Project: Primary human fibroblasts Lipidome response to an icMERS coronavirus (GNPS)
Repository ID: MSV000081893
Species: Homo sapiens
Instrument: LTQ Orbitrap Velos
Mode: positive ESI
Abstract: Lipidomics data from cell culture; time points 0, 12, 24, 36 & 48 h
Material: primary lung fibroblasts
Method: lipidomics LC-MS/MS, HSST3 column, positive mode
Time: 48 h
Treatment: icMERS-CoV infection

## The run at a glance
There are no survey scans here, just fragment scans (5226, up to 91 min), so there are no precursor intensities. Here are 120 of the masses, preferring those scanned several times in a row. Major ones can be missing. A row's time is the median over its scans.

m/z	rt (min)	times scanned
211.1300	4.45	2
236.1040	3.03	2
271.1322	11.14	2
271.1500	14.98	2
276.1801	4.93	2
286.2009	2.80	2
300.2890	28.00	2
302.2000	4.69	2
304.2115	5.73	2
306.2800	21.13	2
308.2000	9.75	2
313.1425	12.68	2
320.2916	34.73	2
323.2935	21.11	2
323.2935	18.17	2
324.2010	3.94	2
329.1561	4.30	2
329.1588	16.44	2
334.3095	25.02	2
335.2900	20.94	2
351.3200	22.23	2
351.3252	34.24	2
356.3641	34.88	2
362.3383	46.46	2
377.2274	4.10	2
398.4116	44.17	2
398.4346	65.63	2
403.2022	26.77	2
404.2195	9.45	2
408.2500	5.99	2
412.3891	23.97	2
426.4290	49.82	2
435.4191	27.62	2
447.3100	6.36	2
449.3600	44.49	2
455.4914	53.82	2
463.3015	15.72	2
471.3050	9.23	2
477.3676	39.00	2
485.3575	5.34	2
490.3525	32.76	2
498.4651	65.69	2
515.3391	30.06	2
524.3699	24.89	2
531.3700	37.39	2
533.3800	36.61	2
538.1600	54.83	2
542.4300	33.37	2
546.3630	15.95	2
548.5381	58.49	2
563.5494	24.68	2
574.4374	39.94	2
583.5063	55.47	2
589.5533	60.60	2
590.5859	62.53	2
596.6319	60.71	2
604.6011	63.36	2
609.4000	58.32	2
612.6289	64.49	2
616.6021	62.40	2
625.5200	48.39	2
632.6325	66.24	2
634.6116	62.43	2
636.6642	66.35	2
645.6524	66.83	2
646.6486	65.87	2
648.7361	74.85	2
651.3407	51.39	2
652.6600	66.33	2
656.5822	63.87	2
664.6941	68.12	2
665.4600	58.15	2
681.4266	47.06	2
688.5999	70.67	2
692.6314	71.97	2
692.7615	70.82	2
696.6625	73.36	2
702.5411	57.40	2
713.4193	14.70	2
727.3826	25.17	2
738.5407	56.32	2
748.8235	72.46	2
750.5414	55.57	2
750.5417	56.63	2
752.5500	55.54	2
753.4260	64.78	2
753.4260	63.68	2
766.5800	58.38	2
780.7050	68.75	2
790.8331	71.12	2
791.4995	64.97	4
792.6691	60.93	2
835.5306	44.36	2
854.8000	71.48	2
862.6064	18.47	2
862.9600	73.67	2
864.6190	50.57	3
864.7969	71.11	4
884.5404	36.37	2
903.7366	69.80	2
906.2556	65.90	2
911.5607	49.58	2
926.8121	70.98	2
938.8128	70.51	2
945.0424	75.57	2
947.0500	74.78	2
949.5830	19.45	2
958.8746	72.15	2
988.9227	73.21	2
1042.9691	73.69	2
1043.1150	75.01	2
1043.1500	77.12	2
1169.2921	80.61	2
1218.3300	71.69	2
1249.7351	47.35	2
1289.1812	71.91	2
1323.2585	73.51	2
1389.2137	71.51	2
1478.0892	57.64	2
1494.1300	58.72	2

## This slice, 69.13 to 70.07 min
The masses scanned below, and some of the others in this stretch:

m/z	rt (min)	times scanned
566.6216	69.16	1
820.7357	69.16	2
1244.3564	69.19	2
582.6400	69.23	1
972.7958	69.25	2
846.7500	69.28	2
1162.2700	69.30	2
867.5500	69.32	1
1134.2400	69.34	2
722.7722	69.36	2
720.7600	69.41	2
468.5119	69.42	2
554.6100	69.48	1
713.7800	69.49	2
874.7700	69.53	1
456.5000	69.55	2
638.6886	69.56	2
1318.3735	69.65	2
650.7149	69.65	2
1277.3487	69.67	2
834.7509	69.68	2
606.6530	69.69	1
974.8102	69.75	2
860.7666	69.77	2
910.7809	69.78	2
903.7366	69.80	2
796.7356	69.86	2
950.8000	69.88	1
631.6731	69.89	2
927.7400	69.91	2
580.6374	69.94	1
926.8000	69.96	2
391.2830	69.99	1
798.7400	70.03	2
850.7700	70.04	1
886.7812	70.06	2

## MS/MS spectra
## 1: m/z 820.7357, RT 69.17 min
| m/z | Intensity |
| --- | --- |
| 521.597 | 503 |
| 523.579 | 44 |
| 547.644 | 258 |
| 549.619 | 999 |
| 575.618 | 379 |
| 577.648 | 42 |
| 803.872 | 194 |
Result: Ion formula C51H98NO6+; adduct and structure open. This scan alone may not settle the call.

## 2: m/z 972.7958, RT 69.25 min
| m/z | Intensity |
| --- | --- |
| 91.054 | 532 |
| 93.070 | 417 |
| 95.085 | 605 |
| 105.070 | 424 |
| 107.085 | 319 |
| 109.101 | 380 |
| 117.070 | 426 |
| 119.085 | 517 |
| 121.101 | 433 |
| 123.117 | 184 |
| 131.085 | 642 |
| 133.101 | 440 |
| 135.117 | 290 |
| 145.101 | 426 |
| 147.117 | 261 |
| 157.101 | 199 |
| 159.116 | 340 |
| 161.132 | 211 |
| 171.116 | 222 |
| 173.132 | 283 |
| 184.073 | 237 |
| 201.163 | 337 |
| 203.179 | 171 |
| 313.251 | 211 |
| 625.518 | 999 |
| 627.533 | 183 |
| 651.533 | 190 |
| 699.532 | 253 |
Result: Lipid: TG 60:10 (C63H102O6, [M+NH4]+).
Fragment ions:
91.054 C7H7+
93.070 C7H9+
95.085 C7H11+
105.070 C8H9+
107.085 C8H11+
109.101 C8H13+
117.070 C9H9+
119.085 C9H11+
121.101 C9H13+
123.117 C9H15+
131.085 C10H11+
133.101 C10H13+
135.117 C10H15+
145.101 C11H13+
147.117 C11H15+
157.101 C12H13+
159.116 C12H15+
161.132 C12H17+
171.116 C13H15+
173.132 C13H17+
201.163 C15H21+
203.179 C15H23+
313.251 C22H33O+
625.518 C41H69O4+
627.533 C41H71O4+
651.533 C43H71O4+
699.532 C47H71O4+

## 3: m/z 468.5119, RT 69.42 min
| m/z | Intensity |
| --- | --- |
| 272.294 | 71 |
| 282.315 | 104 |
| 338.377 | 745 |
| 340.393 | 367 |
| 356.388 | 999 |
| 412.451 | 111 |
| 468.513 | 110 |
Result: Best ion formula, uncertain: C31H66NO+. (p = 0.52).
Fragment ions:
272.294 C17H38NO+ loss of C14H28
282.315 C19H40N+ loss of C12H26O
338.377 C23H48N+ loss of C8H18O
340.393 C23H50N+ loss of C8H16O
356.388 C23H50NO+ loss of C8H16
412.451 C27H58NO+ loss of C4H8
468.513 C31H66NO+ precursor

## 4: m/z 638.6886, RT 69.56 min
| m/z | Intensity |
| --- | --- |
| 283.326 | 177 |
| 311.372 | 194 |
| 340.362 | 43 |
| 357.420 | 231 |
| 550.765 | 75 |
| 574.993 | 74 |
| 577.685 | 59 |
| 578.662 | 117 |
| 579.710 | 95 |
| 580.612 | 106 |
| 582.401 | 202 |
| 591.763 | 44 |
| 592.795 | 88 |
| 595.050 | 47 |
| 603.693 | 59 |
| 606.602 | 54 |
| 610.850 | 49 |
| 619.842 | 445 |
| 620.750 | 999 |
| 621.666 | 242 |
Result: Likely inorganic or metal-containing ion. (p = 0.65)

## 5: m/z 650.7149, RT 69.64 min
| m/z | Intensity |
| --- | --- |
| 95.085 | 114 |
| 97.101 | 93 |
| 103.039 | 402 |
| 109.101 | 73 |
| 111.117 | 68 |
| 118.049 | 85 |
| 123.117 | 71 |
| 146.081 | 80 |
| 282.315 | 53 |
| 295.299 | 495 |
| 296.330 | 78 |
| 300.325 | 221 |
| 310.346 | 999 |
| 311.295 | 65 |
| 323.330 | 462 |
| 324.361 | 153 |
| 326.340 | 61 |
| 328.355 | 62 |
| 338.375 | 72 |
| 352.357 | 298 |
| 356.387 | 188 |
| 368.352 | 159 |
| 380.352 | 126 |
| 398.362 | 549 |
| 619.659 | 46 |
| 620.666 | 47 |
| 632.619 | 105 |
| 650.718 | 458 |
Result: Low-mass fragments fit 146.081 C6H12NO3+, 123.117 C9H15+, 118.049 C4H8NO3+, 111.117 C8H15+, 109.101 C8H13+, 103.039 C4H7O3+, 97.101 C7H13+, 95.085 C7H11+.

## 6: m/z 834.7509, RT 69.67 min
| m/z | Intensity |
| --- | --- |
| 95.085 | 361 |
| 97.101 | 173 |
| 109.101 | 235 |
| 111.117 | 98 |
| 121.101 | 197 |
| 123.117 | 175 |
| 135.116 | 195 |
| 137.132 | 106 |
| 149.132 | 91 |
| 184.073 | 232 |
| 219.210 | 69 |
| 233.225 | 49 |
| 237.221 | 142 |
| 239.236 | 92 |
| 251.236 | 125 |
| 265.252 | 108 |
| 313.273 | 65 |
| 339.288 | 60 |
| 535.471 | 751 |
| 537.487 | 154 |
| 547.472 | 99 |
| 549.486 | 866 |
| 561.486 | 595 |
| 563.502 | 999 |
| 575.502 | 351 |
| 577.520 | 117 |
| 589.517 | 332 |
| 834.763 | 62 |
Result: Level 3: TG 49:2 | C52H96O6 | [M+NH4]+. Only the total of carbons and double bonds is known.
Fragment ions:
95.085 C7H11+
97.101 C7H13+
109.101 C8H13+
111.117 C8H15+
121.101 C9H13+
123.117 C9H15+
135.116 C10H15+
137.132 C10H17+
149.132 C11H17+
219.210 C16H27+
233.225 C17H29+
237.221 C16H29O+
239.236 C16H31O+
251.236 C17H31O+
265.252 C18H33O+
313.273 C19H37O3+
339.288 C21H39O3+
535.471 C34H63O4+
537.487 C34H65O4+
547.472 C35H63O4+
549.486 C35H65O4+
561.486 C36H65O4+
563.502 C36H67O4+
575.502 C37H67O4+
577.520 C37H69O4+
589.517 C38H69O4+
834.763 C52H100NO6+ precursor

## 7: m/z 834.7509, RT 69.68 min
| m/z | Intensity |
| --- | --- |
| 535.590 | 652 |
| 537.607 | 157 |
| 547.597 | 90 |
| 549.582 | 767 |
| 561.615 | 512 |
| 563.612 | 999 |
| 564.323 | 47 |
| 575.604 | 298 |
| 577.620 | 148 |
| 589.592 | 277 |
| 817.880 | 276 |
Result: Best ion formula, uncertain: C52H100NO6+. (p = 0.59).
Fragment ions:
563.612 C39H79O+
589.592 C40H77O2+

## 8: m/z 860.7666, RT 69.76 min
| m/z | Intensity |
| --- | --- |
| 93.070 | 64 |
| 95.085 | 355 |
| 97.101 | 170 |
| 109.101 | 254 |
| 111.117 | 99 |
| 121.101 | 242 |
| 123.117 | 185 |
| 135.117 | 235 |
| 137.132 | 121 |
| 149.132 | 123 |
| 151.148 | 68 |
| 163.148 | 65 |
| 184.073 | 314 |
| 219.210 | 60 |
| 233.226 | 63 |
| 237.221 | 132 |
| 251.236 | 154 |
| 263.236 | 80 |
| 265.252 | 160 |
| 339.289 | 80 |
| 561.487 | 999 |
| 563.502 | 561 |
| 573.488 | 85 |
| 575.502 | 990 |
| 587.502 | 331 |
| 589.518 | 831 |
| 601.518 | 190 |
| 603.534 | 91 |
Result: triacylglycerol; TG 51:3; C54H98O6; [M+NH4]+.
Fragment ions:
93.070 C7H9+
95.085 C7H11+
97.101 C7H13+
109.101 C8H13+
111.117 C8H15+
121.101 C9H13+
123.117 C9H15+
135.117 C10H15+
137.132 C10H17+
149.132 C11H17+
151.148 C11H19+
163.148 C12H19+
219.210 C16H27+
233.226 C17H29+
237.221 C16H29O+
251.236 C17H31O+
263.236 C18H31O+
265.252 C18H33O+
339.289 C21H39O3+
561.487 C36H65O4+
563.502 C36H67O4+
573.488 C37H65O4+
575.502 C37H67O4+
587.502 C38H67O4+
589.518 C38H69O4+
601.518 C39H69O4+
603.534 C39H71O4+

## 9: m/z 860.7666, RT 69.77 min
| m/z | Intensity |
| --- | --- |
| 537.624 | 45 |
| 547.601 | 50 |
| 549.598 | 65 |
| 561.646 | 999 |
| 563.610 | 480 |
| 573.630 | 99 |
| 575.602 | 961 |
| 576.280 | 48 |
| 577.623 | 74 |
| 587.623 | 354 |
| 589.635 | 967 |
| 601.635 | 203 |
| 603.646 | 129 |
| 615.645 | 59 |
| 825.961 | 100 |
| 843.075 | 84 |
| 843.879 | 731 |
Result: Best ion formula, uncertain: C54H102NO6+.

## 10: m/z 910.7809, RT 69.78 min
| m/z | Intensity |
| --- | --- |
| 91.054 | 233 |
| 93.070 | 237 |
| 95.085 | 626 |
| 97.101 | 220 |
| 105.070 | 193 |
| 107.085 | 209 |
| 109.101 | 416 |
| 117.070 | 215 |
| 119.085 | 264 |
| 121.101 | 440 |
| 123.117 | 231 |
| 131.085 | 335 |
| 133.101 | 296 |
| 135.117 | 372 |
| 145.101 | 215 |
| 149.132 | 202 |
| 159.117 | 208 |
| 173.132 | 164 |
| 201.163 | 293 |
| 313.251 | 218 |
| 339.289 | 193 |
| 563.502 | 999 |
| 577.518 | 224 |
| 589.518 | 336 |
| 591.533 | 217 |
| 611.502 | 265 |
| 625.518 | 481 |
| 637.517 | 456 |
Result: triacylglycerol; TG 55:6; C58H100O6; [M+NH4]+.
Fragment ions:
91.054 C7H7+
93.070 C7H9+
95.085 C7H11+
97.101 C7H13+
105.070 C8H9+
107.085 C8H11+
109.101 C8H13+
117.070 C9H9+
119.085 C9H11+
121.101 C9H13+
123.117 C9H15+
131.085 C10H11+
133.101 C10H13+
135.117 C10H15+
145.101 C11H13+
149.132 C11H17+
159.117 C12H15+
173.132 C13H17+
201.163 C15H21+
313.251 C22H33O+
339.289 C21H39O3+
563.502 C36H67O4+
577.518 C37H69O4+
589.518 C38H69O4+
591.533 C38H71O4+
611.502 C40H67O4+
625.518 C41H69O4+
637.517 C42H69O4+

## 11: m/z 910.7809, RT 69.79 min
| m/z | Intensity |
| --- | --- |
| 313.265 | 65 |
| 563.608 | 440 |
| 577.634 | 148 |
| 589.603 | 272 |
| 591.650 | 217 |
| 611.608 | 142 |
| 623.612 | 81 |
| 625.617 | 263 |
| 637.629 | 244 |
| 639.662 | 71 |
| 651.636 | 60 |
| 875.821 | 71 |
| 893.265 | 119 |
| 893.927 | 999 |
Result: Best ion formula, uncertain: C58H104NO6+.

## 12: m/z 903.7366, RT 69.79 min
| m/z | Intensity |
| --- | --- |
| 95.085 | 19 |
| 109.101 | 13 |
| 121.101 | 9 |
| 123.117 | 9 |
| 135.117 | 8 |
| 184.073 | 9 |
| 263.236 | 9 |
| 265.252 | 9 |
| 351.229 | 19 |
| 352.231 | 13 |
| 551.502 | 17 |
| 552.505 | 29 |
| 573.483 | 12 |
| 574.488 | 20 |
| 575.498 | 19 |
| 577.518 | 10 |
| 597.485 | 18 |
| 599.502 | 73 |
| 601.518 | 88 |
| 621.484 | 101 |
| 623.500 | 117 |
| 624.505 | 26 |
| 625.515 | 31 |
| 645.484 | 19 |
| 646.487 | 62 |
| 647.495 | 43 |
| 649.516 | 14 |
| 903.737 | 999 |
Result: Ion C57H100NaO6+, likely [M+Na]+ of C57H100O6; structure open. (p = 0.89). Likely class: Glycerolipids.
Fragment ions:
95.085 C7H11+
109.101 C8H13+
121.101 C9H13+
123.117 C9H15+
135.117 C10H15+
263.236 C18H31O+
265.252 C18H33O+
351.229 C22H32NaO2+
573.483 C35H66NaO4+
575.498 C35H68NaO4+
645.484 C41H66NaO4+
903.737 C57H100NaO6+ precursor

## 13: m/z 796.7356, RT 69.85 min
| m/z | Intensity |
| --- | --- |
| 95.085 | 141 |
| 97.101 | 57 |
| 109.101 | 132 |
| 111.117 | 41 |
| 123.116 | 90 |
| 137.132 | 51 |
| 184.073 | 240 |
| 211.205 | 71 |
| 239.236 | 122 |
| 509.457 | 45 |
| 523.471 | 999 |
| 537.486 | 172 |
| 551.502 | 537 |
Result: Lipid: TG 46:0 (C49H94O6, [M+NH4]+).
Fragment ions:
95.085 C7H11+
97.101 C7H13+
109.101 C8H13+
111.117 C8H15+
123.116 C9H15+
137.132 C10H17+
211.205 C14H27O+
239.236 C16H31O+
509.457 C32H61O4+
523.471 C33H63O4+
537.486 C34H65O4+
551.502 C35H67O4+

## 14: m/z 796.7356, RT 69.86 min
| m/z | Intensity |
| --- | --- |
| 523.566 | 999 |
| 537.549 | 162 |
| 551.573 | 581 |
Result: Best ion formula, uncertain: C49H98NO6+. This scan alone may not settle the call. (p = 0.70).
Fragment ions:
551.573 C37H75O2+

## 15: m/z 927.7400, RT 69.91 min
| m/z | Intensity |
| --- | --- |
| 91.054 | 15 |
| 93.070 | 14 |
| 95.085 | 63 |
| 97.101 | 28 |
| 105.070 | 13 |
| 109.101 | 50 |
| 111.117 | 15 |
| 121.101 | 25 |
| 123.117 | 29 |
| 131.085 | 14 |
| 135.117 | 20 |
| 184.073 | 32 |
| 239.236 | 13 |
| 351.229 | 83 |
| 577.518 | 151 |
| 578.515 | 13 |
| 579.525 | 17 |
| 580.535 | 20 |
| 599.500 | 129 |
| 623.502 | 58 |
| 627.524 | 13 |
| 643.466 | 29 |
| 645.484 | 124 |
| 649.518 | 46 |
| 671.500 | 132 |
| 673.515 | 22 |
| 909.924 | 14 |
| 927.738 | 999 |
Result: Best ion formula, uncertain: C59H100NaO6+.
Fragment ions:
91.054 C7H7+
93.070 C7H9+
95.085 C7H11+
97.101 C7H13+
105.070 C8H9+
109.101 C8H13+
111.117 C8H15+
121.101 C9H13+
123.117 C9H15+
131.085 C10H11+
135.117 C10H15+
239.236 C16H31O+
351.229 C22H32NaO2+
643.466 C41H64NaO4+
671.500 C43H68NaO4+
927.738 C59H100NaO6+ precursor

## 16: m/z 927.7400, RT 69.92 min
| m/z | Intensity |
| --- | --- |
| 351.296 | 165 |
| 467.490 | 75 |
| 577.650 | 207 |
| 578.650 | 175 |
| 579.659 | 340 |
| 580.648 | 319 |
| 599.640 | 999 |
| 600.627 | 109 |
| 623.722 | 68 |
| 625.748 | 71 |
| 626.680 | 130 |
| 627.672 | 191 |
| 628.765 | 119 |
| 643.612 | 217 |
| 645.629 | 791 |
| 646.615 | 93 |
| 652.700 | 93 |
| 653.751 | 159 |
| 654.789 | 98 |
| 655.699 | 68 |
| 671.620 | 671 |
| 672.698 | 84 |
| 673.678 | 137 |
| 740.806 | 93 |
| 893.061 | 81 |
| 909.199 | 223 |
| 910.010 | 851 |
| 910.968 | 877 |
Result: Best ion formula, uncertain: C61H99O6+.

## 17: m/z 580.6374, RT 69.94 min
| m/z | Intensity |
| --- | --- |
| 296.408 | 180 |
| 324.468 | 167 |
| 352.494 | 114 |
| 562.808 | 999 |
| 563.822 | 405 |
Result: Likely inorganic or metal-containing ion. This scan alone may not settle the call. (p = 0.78)

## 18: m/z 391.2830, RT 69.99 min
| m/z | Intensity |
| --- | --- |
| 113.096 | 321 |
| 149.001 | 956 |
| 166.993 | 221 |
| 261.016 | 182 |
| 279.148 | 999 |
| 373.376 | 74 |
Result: Best ion formula, uncertain: C24H39O4+. This scan alone may not settle the call. Much of the strong signal is not assigned to this ion.

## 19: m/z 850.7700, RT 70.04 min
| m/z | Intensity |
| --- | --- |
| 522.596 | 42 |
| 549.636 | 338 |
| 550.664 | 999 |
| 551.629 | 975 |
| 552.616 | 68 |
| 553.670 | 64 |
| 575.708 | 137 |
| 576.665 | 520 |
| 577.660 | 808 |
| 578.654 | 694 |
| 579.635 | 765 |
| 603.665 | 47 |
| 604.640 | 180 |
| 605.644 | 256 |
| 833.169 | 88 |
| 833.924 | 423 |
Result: Best ion formula, uncertain: C53H102NO6+. What was isolated is the M+2 isotope of that ion.

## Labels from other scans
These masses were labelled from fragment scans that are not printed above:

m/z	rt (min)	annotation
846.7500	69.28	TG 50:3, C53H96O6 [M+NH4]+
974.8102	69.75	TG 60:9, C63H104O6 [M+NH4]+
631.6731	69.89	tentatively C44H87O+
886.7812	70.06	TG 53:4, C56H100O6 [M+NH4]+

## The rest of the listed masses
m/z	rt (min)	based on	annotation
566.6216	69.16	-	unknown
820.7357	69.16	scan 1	probably C51H98NO6+
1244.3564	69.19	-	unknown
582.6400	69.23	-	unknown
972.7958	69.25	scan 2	TG 60:10, C63H102O6 [M+NH4]+
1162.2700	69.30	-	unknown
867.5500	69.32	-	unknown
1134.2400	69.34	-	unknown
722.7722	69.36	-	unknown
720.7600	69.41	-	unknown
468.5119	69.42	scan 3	tentatively C31H66NO+
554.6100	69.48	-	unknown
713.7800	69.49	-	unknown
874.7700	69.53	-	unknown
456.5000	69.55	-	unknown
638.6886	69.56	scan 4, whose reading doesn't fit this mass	unknown
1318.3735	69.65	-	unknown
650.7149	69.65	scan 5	unknown
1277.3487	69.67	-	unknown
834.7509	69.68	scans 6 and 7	TG 49:2, C52H96O6 [M+NH4]+
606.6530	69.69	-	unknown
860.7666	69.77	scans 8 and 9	TG 51:3, C54H98O6 [M+NH4]+
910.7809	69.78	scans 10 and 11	TG 55:6, C58H100O6 [M+NH4]+
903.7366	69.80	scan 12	probably C57H100O6 [M+Na]+
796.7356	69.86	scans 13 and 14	TG 46:0, C49H94O6 [M+NH4]+
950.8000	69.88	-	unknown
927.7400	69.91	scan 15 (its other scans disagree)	tentatively C59H100NaO6+
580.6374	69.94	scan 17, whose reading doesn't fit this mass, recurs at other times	unknown (perhaps background, or a peak's tail)
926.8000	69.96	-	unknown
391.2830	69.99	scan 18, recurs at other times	tentatively C24H39O4+ (the spectrum may be mixed) (perhaps background, or a peak's tail)
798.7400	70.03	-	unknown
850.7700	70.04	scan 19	perhaps an isotope peak of C53H102NO6+